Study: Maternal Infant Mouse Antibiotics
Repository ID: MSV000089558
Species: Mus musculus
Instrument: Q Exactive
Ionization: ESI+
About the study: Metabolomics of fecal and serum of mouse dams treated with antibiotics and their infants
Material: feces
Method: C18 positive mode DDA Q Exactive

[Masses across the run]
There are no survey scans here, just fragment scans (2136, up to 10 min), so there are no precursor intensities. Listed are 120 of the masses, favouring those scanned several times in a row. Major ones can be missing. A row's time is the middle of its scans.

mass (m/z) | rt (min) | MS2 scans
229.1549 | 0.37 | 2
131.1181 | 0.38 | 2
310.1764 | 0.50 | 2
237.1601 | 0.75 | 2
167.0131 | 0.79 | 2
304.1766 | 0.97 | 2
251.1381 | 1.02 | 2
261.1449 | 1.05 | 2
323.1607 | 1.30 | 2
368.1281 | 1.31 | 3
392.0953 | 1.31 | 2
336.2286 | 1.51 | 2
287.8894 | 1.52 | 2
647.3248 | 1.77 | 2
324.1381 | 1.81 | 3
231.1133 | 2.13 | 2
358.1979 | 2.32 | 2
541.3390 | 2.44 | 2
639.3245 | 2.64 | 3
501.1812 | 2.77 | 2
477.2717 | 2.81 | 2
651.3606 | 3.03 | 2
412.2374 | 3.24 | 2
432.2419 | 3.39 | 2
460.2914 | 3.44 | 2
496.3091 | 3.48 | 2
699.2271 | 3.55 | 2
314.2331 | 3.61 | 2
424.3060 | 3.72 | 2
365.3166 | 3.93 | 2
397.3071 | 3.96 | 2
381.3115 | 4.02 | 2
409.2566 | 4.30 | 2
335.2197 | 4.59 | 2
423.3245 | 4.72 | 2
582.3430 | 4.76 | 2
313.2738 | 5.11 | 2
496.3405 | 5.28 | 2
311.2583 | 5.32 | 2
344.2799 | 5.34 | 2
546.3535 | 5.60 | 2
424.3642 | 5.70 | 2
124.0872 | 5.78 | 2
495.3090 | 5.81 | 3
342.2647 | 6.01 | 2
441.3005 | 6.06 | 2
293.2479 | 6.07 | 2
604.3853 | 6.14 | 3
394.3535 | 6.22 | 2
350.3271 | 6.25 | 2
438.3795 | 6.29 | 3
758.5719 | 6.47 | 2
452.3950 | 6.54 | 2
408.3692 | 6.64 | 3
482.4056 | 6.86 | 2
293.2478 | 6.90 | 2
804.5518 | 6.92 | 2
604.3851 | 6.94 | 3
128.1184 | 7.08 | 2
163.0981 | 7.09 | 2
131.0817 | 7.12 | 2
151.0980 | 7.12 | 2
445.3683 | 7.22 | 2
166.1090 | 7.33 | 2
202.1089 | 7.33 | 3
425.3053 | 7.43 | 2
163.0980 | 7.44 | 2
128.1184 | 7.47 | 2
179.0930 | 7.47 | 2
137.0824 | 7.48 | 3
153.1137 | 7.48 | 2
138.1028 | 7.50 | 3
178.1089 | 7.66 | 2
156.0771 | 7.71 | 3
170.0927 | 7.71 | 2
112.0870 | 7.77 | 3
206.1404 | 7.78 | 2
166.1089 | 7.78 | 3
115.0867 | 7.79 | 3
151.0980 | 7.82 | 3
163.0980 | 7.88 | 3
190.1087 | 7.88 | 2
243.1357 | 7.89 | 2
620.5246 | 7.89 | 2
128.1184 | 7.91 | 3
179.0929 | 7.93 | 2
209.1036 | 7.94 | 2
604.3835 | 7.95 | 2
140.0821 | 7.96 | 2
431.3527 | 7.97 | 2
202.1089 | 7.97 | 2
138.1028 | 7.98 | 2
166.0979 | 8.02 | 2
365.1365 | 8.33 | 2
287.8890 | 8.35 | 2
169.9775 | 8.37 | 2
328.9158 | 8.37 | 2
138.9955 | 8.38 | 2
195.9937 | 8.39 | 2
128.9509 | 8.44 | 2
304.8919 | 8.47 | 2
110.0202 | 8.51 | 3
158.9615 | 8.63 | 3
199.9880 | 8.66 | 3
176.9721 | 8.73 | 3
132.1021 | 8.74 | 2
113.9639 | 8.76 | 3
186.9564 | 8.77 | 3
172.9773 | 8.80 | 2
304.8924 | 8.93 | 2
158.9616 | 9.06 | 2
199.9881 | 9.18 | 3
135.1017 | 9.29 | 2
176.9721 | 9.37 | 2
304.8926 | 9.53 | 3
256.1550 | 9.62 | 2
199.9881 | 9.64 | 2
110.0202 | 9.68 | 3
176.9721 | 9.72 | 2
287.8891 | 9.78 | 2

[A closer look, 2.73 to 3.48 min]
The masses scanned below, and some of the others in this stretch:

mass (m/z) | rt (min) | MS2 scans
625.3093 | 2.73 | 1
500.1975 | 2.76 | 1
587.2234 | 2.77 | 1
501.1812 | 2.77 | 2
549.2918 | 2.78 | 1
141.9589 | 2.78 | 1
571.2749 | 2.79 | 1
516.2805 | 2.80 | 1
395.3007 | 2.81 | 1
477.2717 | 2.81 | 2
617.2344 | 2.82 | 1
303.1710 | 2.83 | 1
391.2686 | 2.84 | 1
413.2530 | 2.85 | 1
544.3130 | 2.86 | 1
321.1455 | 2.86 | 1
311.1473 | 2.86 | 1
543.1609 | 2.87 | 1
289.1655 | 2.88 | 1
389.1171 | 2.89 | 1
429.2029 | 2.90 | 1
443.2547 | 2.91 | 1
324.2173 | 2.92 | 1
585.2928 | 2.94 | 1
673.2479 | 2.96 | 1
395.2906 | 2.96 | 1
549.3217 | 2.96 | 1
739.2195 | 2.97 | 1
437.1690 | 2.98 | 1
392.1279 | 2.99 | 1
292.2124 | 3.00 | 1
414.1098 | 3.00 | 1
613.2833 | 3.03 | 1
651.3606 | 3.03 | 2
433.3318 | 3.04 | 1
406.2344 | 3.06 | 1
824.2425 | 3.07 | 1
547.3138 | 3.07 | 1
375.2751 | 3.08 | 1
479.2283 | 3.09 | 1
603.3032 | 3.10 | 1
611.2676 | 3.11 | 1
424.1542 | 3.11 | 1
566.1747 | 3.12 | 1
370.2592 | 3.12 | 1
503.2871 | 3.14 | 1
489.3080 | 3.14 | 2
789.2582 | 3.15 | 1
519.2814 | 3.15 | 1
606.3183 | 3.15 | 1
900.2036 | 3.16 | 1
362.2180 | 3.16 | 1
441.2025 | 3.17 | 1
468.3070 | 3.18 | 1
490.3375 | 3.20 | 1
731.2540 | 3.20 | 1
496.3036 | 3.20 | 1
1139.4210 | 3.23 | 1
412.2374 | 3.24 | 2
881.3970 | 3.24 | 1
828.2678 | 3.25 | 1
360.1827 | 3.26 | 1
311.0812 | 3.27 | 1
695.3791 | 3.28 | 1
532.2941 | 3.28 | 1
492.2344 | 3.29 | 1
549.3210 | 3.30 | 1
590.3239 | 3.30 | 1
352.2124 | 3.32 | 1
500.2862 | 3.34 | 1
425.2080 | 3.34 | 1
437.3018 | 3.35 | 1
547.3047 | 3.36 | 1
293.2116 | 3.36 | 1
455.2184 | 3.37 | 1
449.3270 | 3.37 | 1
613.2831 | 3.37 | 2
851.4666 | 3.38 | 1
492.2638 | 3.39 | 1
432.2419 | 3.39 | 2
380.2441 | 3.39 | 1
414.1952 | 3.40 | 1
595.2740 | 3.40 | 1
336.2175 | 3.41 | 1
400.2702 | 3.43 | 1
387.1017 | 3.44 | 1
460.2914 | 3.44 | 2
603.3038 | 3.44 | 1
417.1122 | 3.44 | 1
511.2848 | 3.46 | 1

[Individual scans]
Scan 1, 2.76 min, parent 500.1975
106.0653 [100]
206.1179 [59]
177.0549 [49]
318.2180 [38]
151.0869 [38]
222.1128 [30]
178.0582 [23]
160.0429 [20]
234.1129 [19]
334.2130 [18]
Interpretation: Small ions: 151.0869 C8H11N2O+, 106.0653 C7H8N+. No confident formula. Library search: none.

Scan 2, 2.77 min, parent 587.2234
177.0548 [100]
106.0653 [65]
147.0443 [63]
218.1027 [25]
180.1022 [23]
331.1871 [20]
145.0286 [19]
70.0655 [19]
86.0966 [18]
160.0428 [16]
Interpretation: Ion C29H35N2O11+, likely [M+H]+ of C29H34N2O11; structure open. This scan alone may not settle the call. Estimated probability 0.87.

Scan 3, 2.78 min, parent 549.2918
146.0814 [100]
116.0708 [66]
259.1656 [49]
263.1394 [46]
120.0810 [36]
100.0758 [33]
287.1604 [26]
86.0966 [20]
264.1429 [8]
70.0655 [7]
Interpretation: Fragment formulas: 146.0814 C6H12NO3+, 116.0708 C5H10NO2+. Best ion formula, uncertain: C27H41N4O8+. Estimated probability 0.63.

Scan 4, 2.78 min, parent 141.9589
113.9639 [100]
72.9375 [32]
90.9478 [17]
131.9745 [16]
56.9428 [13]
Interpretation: Likely inorganic or metal-containing ion. Estimated probability 0.80.

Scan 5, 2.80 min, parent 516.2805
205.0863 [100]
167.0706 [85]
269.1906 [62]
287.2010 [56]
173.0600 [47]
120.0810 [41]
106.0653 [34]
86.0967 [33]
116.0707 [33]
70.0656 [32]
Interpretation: Best ion formula, uncertain: C25H42NO10+. Estimated probability 0.53.

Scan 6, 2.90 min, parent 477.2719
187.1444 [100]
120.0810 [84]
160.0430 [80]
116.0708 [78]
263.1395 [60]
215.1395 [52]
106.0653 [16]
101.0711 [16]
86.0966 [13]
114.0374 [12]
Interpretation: Assigned ions: 263.1395 C14H19N2O3+, 187.1444 C9H19N2O2+, 120.0810 C8H10N+, 116.0708 C5H10NO2+. Ion C24H37N4O6+, likely [M+H]+ of C24H36N4O6; structure open. Estimated probability 0.95. Likely class: Polypeptides.
Ranked candidates for C24H36N4O6 [M+H]+: 0.19 CCC(C)C(NC(=O)C(N)C(C)O)C(=O)NC(Cc1ccccc1)C(=O)N1CCCC1C(=O)O (in silico); 0.03 CC(C)CC(NC(=O)C(N)C(C)O)C(=O)NC(Cc1ccccc1)C(=O)N1CCCC1C(=O)O (in silico); 0.78 other

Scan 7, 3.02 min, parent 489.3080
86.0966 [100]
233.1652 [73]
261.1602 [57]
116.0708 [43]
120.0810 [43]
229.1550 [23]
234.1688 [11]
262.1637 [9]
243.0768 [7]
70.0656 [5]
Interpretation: Ion C26H41N4O5+, likely [M+H]+ of C26H40N4O5; structure open. Estimated probability 0.98. Likely class: Polypeptides.
Ranked candidates for C26H40N4O5 [M+H]+: 0.09 CCC(C)C(N)C(=O)NC(Cc1ccccc1)C(=O)NC(C(=O)N1CCCC1C(=O)O)C(C)CC (in silico); 0.03 CCC(C)C(N)C(=O)NC(Cc1ccccc1)C(=O)NC(CC(C)C)C(=O)N1CCCC1C(=O)O (in silico); 0.03 CCC(C)C(NC(=O)C(Cc1ccccc1)NC(=O)C(N)CC(C)C)C(=O)N1CCCC1C(=O)O (in silico); 0.85 other

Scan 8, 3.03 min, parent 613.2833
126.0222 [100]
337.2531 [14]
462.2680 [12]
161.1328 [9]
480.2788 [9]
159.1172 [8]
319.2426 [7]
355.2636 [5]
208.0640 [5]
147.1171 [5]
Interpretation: Ion C26H49N2O10S2+, likely [M+NH4]+ of C26H45NO10S2; structure open. Estimated probability 0.92. Likely class: Steroids and steroid derivatives.
Ranked candidates for C26H45NO10S2 [M+NH4]+: 0.14 CC(CCC(=O)NCCS(=O)(=O)O)C1CCC2C3C(OS(=O)(=O)O)C(O)C4CC(O)CCC4(C)C3CCC12C; 0.86 other

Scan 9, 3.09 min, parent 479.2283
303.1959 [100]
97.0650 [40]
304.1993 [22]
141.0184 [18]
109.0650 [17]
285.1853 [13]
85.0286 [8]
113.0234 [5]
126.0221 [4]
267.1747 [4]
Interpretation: Assigned ions: 303.1959 C19H27O3+, 97.0650 C6H9O+. Ion C25H35O9+, likely [M+H]+ of C25H34O9; structure open. Estimated probability 0.98.
Ranked candidates for C25H34O9 [M+H]+: 0.07 4-Hadg, CC12CCC3C(CCC4=C(OC5OC(C(=O)O)C(O)C(O)C5O)C(=O)CCC43C)C1CCC2=O; 0.03 CC12CCC(=O)C=C1CCC1C2CCC2(C)C(OC3OC(C(=O)O)C(O)C(O)C3O)C(=O)CC12 (in silico); 0.90 other

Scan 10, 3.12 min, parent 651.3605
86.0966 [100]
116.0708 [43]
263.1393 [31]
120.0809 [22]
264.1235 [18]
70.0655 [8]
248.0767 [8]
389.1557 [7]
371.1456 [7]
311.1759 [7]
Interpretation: Ion C32H51N4O10+, likely [M+H]+ of C32H50N4O10; structure open. This scan alone may not settle the call. Estimated probability 0.79.

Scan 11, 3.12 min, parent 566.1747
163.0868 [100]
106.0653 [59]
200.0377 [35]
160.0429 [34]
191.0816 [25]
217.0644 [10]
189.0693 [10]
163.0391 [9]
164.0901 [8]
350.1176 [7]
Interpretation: Assigned product ions: 200.0377 C8H10NO3S+, 191.0816 C10H11N2O2+, 163.0868 C9H11N2O+, 163.0391 C9H7O3+, 160.0429 C6H10NO2S+, 106.0653 C7H8N+. Ion C24H32N5O7S2+, likely [M+H]+ of C24H31N5O7S2; structure open. Estimated probability 0.98.
Ranked candidates for C24H31N5O7S2 [M+H]+: 0.12 CC1(C)SC(C(NC(=O)C(N)c2ccccc2)C(=O)NC2C(=O)N3C2SC(C)(C)C3C(=O)O)NC1C(=O)O (in silico); 0.88 other

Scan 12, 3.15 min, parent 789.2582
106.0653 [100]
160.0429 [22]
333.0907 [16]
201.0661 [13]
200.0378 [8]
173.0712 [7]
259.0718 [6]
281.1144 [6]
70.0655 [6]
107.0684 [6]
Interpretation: Small ions: 106.0653 C7H8N+, 70.0655 C4H8N+. No confident formula. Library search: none.

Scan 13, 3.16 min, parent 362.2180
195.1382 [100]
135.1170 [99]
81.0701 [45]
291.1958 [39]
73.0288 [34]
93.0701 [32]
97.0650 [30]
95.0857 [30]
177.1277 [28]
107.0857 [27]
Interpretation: Peaks explained: 195.1382 C12H19O2+, 135.1170 C10H15+, 81.0701 C6H9+, 73.0288 C3H5O2+. Ion C17H32NO7+, likely [M+NH4]+ of C17H28O7; structure open. Estimated probability 0.94.
Ranked candidates for C17H28O7 [M+NH4]+: 0.12 CCC=CCC1C(CC(=O)O)CCC1OC1OCC(O)C(O)C1O (in silico); 0.88 other

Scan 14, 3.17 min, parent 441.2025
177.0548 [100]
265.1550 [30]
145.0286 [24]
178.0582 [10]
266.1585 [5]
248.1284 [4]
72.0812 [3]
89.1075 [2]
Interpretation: Losses: C10H8O3 (a feruloyl unit) to 265.1550. Marker ions: 177.0548 feruloyl acylium. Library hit: Diferuloyl putrescine; C24H28N2O6; [M+H]+; COc1cc(C=CC(=O)NCCCCNC(=O)C=Cc2ccc(O)c(OC)c2)ccc1O.

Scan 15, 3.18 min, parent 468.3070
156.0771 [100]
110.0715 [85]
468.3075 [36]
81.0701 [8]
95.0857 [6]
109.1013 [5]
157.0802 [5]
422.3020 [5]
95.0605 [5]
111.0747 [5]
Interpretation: Assigned product ions: 156.0771 C6H10N3O2+, 110.0715 C5H8N3+, 81.0701 C6H9+. Ion C24H42N3O6+, likely [M+H]+ of C24H41N3O6; structure open. Estimated probability 0.93.

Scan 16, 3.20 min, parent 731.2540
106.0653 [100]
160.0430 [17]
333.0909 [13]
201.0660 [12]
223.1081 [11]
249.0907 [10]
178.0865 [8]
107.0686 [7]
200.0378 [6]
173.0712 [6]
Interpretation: Fragments: 160.0430 C6H10NO2S+, 106.0653 C7H8N+. The ion is C33H43N6O9S2+. Estimated probability 0.92.

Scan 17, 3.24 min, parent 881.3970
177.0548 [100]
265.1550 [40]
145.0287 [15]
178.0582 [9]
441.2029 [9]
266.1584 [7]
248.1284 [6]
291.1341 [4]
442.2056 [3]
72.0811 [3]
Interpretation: Appears at about the same time as scan 14, and together they fit one molecule, C24H28N2O6, as [M+H]+ there and [2M+H]+ here. The ion is then C48H57N4O12+.

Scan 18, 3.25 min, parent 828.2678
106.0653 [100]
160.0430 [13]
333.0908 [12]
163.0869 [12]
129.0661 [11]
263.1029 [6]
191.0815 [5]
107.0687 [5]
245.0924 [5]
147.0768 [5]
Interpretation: Small ions: 147.0768 C5H11N2O3+, 129.0661 C5H9N2O2+, 106.0653 C7H8N+. No confident formula. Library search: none.

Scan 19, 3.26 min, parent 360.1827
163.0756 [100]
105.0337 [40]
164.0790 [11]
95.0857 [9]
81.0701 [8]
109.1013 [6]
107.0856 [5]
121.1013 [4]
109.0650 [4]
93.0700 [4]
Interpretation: Fragments: 163.0756 C10H11O2+, 109.1013 C8H13+, 107.0856 C8H11+, 105.0337 C7H5O+, 95.0857 C7H11+, 81.0701 C6H9+. Ion C20H26NO5+, likely [M+NH4]+ of C20H22O5; structure open. Estimated probability 0.96.

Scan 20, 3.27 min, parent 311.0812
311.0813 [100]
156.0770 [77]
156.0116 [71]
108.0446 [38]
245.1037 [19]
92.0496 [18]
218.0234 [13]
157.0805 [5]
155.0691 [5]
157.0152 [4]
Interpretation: Assigned product ions: 156.0770 C6H10N3O2+, 156.0116 C6H6NO2S+, 108.0446 C6H6NO+. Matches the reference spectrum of Sulfadimethoxine. Formula C12H14N4O4S, ion [M+H]+, structure COc1cc(NS(=O)(=O)c2ccc(N)cc2)nc(OC)n1. The isomer Sulfadoxine (COc1ncnc(NS(=O)(=O)c2ccc(N)cc2)c1OC) fits about as well.

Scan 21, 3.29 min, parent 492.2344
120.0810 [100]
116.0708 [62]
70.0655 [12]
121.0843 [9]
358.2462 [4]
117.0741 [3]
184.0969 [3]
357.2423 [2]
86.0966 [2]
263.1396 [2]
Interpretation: Fragments: 120.0810 C8H10N+, 116.0708 C5H10NO2+, 70.0655 C4H8N+. Ion C24H34N3O8+, likely [M+H]+ of C24H33N3O8; structure open. Estimated probability 0.99.

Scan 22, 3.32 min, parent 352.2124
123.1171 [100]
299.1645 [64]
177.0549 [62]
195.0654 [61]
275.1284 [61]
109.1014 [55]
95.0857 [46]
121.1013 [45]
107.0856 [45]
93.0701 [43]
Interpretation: Assigned ions: 299.1645 C19H23O3+, 195.0654 C10H11O4+, 177.0549 C10H9O3+, 123.1171 C9H15+. Ion C19H30NO5+, likely [M+NH4]+ of C19H26O5; structure open. Estimated probability 0.98.

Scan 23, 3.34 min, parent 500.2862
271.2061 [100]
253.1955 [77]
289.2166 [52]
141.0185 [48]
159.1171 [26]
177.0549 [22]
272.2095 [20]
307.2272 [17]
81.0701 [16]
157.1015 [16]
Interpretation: Fragments: 271.2061 C19H27O+, 253.1955 C19H25+. Ion C25H42NO9+, likely [M+NH4]+ of C25H38O9; structure open. Estimated probability 0.99.

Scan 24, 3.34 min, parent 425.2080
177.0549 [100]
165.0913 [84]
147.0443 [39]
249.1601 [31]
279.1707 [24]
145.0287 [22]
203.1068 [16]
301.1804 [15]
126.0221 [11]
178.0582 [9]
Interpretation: Assigned ions: 249.1601 C14H21N2O2+, 177.0549 C10H9O3+, 165.0913 C10H13O2+, 147.0443 C9H7O2+. Ion C24H29N2O5+, likely [M+H]+ of C24H28N2O5; structure open. Estimated probability 1.00.
Ranked candidates for C24H28N2O5 [M+H]+: 0.21 COc1cc(C=CC(=O)NCCCCCNC(=O)C=Cc2ccc(O)cc2)ccc1O (in silico); 0.79 other

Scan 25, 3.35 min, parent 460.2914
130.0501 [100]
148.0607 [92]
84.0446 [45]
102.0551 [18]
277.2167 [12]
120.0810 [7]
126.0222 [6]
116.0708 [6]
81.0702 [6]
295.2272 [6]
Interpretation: Fragment formulas: 148.0607 C5H10NO4+, 130.0501 C5H8NO3+, 102.0551 C4H8NO2+, 84.0446 C4H6NO+. Ion C23H42NO8+, likely [M+H]+ of C23H41NO8; structure open. Estimated probability 0.93. Likely class: Carboxylic acids and derivatives.

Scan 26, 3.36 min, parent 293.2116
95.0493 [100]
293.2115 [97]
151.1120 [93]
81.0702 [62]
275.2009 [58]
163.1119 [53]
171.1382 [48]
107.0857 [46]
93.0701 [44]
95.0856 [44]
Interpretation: Peaks explained: 275.2009 C18H27O2+, 171.1382 C10H19O2+, 163.1119 C11H15O+, 151.1120 C10H15O+, 95.0493 C6H7O+, 81.0702 C6H9+. The ion is C18H29O3+. Estimated probability 1.00.

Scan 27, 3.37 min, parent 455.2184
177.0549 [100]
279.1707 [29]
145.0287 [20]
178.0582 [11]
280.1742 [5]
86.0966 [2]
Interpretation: Peaks explained: 279.1707 C15H23N2O3+, 177.0549 C10H9O3+, 145.0287 C9H5O2+. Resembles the [M+H]+ spectrum of Diferuloyl putrescine (COc1cc(C=CC(=O)NCCCCNC(=O)C=Cc2ccc(O)c(OC)c2)ccc1O, m/z 441.2020); the precursor differs by +CH2. (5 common, 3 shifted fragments) So [M+H]+ of C25H30N2O6. Most simply one more CH2 (methylated form or homolog), position undetermined. Treat the relationship as a lead only.

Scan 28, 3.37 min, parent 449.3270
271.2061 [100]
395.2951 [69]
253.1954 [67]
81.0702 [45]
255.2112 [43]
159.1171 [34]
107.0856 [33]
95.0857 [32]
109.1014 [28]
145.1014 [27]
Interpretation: Assigned product ions: 395.2951 C27H39O2+, 271.2061 C19H27O+, 255.2112 C19H27+, 159.1171 C12H15+, 107.0856 C8H11+, 81.0702 C6H9+. The ion is C27H45O5+. Estimated probability 1.00.
Ranked candidates: 0.17 CC(CCC(O)C(C)C1C(O)CC2C3C(O)CC4CC(O)CCC4(C)C3CCC21C)C(=O)O as [M+H-H2O]+; 0.09 CC(CCC(O)C(C)C1CCC2C3C(O)CC4CC(O)CCC4(C)C3CC(O)C12C)C(=O)O as [M+H-H2O]+; 0.03 CC1CCC(C(C)C2CCC3C4C(O)CC5CC(O)CCC5(C)C4CC(O)C23C)OC1=O as [M+H]+; 0.03 CC(CCC(O)C(C)C(=O)O)C1C(O)CC2C3C(O)CC4CC(O)CCC4(C)C3CCC21C as [M+H-H2O]+; 0.68 other

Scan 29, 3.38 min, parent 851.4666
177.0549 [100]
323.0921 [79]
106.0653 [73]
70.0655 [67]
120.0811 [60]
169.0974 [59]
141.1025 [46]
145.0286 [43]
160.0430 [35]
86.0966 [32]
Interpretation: Small ions: 169.0974 C8H13N2O2+, 141.1025 C7H13N2O+, 120.0811 C8H10N+, 106.0653 C7H8N+, 70.0655 C4H8N+. Possible markers: 120.0811 (phenylalanine immonium), 70.0655 (proline immonium). No confident formula. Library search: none.

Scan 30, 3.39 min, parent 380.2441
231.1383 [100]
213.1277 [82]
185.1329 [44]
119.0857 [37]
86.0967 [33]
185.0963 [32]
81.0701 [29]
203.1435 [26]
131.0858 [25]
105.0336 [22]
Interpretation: Peaks explained: 231.1383 C15H19O2+, 185.1329 C14H17+, 185.0963 C13H13O+, 119.0857 C9H11+, 86.0967 C5H12N+, 81.0701 C6H9+. The ion is C21H34NO5+. Estimated probability 1.00.

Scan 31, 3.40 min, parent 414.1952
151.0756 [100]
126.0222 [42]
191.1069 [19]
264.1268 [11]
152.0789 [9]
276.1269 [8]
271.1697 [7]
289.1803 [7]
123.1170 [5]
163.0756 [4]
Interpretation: Peaks explained: 151.0756 C9H11O2+, 126.0222 C2H8NO3S+. Ion C20H32NO6S+, likely [M+H]+ of C20H31NO6S; structure open. Estimated probability 0.99.
Ranked candidates for C20H31NO6S [M+H]+: 0.21 Cc1c(O)cc2c(c1C)OC(C)(CCCC(C)C(=O)NCCS(=O)(=O)O)CC2 (in silico); 0.79 other

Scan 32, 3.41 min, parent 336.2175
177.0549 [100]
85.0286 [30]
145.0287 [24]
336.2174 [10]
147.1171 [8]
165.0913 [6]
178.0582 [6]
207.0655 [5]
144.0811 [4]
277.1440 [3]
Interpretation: Assigned ions: 177.0549 C10H9O3+, 147.1171 C11H15+, 145.0287 C9H5O2+, 85.0286 C4H5O2+. Best ion formula, uncertain: C19H30NO4+. Estimated probability 0.70.

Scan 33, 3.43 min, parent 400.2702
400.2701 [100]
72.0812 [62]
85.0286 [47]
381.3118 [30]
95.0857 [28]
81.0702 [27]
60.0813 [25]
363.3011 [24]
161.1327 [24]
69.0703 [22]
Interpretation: Assigned product ions: 95.0857 C7H11+, 85.0286 C4H5O2+, 81.0702 C6H9+, 72.0812 C4H10N+. CAR 14:2;O2, C21H37NO6, [M+H]+; acylcarnitine by its class-specific fragments. The places of the oxygens and of any double bond are not determined.

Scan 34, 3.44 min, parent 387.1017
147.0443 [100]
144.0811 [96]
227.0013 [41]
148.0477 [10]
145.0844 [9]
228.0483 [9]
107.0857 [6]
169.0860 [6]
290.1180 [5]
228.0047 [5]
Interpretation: Assigned ions: 228.0483 C13H10NOS+, 227.0013 C9H7O5S+, 169.0860 C9H13O3+, 147.0443 C9H7O2+, 144.0811 C10H10N+, 107.0857 C8H11+. Ion C19H19N2O5S+, likely [M+H]+ of C19H18N2O5S; structure open. Estimated probability 0.97.
Ranked candidates for C19H18N2O5S [M+H]+: 0.22 O=C(C=Cc1ccc(OS(=O)(=O)O)cc1)NCCc1c[nH]c2ccccc12 (in silico); 0.78 other

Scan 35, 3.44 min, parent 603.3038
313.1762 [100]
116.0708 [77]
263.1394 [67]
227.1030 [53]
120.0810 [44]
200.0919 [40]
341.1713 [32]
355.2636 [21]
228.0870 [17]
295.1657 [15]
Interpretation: Fragment formulas: 313.1762 C15H25N2O5+, 116.0708 C5H10NO2+. Ion C30H43N4O9+, likely [M+H]+ of C30H42N4O9; structure open. Estimated probability 0.94.

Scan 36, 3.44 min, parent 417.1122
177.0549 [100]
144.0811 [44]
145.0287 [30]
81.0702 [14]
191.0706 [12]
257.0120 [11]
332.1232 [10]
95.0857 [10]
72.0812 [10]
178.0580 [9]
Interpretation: Assigned product ions: 257.0120 C10H9O6S+, 191.0706 C11H11O3+, 177.0549 C10H9O3+, 145.0287 C9H5O2+, 144.0811 C10H10N+, 81.0702 C6H9+. Ion C20H21N2O6S+, likely [M+H]+ of C20H20N2O6S; structure open. Estimated probability 0.94.
Ranked candidates for C20H20N2O6S [M+H]+: 0.22 COc1cc(C=CC(=O)NCCc2c[nH]c3ccccc23)ccc1OS(=O)(=O)O (in silico); 0.78 other

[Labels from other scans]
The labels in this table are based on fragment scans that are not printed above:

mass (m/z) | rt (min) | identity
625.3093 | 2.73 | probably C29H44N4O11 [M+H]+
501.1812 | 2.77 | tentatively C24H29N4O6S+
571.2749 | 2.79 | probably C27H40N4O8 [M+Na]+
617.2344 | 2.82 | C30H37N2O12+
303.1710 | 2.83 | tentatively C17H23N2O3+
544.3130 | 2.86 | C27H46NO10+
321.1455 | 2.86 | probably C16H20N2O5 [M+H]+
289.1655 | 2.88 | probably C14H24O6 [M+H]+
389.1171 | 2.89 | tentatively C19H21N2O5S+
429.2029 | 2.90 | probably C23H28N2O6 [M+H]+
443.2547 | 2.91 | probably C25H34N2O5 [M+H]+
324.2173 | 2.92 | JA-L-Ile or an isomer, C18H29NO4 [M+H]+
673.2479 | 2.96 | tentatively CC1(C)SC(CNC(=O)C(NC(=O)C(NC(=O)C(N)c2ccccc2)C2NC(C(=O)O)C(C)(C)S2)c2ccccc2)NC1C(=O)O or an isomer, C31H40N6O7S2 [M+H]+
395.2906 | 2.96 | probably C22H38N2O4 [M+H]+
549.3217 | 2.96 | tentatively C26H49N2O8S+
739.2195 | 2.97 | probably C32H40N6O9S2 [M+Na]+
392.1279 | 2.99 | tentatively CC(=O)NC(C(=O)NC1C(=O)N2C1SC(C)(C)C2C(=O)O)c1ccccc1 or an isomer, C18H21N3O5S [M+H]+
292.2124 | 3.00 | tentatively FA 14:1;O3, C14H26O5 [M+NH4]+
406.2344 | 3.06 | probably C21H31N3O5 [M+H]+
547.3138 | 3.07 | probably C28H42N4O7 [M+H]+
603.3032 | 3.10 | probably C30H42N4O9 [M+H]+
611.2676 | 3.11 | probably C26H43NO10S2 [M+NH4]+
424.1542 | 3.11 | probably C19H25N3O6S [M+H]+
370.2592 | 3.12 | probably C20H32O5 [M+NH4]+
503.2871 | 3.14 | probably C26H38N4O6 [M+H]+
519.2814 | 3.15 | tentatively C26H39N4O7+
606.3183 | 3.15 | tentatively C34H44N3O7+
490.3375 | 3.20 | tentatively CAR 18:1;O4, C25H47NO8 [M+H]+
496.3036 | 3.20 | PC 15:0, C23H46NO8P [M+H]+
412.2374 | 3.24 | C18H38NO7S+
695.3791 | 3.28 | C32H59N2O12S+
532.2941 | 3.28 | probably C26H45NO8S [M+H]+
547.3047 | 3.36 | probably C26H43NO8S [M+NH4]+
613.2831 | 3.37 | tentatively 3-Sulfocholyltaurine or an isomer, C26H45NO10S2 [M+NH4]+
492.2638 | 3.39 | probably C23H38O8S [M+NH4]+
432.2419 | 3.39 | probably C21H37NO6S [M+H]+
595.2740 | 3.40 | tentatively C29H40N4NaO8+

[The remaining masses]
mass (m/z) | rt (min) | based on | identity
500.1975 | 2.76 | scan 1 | not assigned
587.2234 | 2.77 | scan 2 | probably C29H34N2O11 [M+H]+
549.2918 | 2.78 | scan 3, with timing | probably [M+H]+ of the molecule that gives 571.2749 (C27H40N4O8)
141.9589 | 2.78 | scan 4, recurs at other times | probably an inorganic or metal-containing ion (perhaps background, or a peak's tail)
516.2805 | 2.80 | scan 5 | tentatively C25H42NO10+
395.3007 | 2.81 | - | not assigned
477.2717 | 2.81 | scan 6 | probably C24H36N4O6 [M+H]+
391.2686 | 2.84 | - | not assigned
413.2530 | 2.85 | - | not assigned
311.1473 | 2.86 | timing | probably [M+Na]+ of the molecule that gives 289.1655 (C14H24O6)
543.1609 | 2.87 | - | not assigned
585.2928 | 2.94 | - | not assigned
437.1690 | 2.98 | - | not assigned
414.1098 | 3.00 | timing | probably [M+Na]+ of the molecule that gives 392.1279 (C18H21N3O5S)
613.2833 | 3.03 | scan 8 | probably C26H45NO10S2 [M+NH4]+
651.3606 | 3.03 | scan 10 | probably C32H50N4O10 [M+H]+
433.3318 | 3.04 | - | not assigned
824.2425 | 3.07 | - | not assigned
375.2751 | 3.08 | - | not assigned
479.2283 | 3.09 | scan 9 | probably C25H34O9 [M+H]+
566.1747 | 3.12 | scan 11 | probably C24H31N5O7S2 [M+H]+
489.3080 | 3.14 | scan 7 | probably C26H40N4O5 [M+H]+
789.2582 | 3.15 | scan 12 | not assigned
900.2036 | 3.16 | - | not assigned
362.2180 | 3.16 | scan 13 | probably C17H28O7 [M+NH4]+
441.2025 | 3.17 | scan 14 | putatively Diferuloyl putrescine, C24H28N2O6 [M+H]+
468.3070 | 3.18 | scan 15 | probably C24H41N3O6 [M+H]+
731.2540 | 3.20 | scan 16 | C33H43N6O9S2+
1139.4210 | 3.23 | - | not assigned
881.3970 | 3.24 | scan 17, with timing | probably [2M+H]+ of the molecule that gives 441.2025 (putatively Diferuloyl putrescine)
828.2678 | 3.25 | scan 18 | not assigned
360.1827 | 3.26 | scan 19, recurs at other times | probably C20H22O5 [M+NH4]+ (perhaps background, or a peak's tail)
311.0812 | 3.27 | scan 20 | putatively Sulfadimethoxine or an isomer, C12H14N4O4S [M+H]+, often an added standard
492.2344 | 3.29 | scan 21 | probably C24H33N3O8 [M+H]+
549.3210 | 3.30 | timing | probably [M+NH4]+ of the molecule that gives 532.2941 (C26H45NO8S)
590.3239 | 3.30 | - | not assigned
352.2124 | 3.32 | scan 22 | probably C19H26O5 [M+NH4]+
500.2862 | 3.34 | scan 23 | probably C25H38O9 [M+NH4]+
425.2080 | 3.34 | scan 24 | probably C24H28N2O5 [M+H]+
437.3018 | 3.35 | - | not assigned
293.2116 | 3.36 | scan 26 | C18H29O3+
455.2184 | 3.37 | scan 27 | probably C25H30N2O6 [M+H]+
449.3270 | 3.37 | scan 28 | C27H45O5+
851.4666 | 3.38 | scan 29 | not assigned
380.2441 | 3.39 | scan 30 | C21H34NO5+
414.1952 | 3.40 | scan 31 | probably C20H31NO6S [M+H]+
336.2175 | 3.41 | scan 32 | tentatively C19H30NO4+
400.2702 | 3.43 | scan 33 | CAR 14:2;O2, C21H37NO6 [M+H]+
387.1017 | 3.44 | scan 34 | probably C19H18N2O5S [M+H]+
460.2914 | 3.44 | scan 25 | probably C23H41NO8 [M+H]+
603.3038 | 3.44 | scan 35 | probably C30H42N4O9 [M+H]+
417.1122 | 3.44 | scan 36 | probably C20H20N2O6S [M+H]+
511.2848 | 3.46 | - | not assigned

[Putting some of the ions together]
- At 2.79 min, 2 masses probably come from one molecule, C27H40N4O8: 571.2749 [M+Na]+ and 549.2918 [M+H]+.
- At 2.88 min, 2 masses probably come from one molecule, C14H24O6: 289.1655 [M+H]+ and 311.1473 [M+Na]+.
- At 2.99 min, 2 masses probably come from one molecule, tentatively CC(=O)NC(C(=O)NC1C(=O)N2C1SC(C)(C)C2C(=O)O)c1ccccc1 or an isomer (C18H21N3O5S): 392.1279 [M+H]+ and 414.1098 [M+Na]+.
- At 3.17 min, 2 masses probably come from one molecule, putatively Diferuloyl putrescine (C24H28N2O6): 441.2025 [M+H]+ and 881.3970 [2M+H]+.
- At 3.28 min, 2 masses probably come from one molecule, C26H45NO8S: 532.2941 [M+H]+ and 549.3210 [M+NH4]+.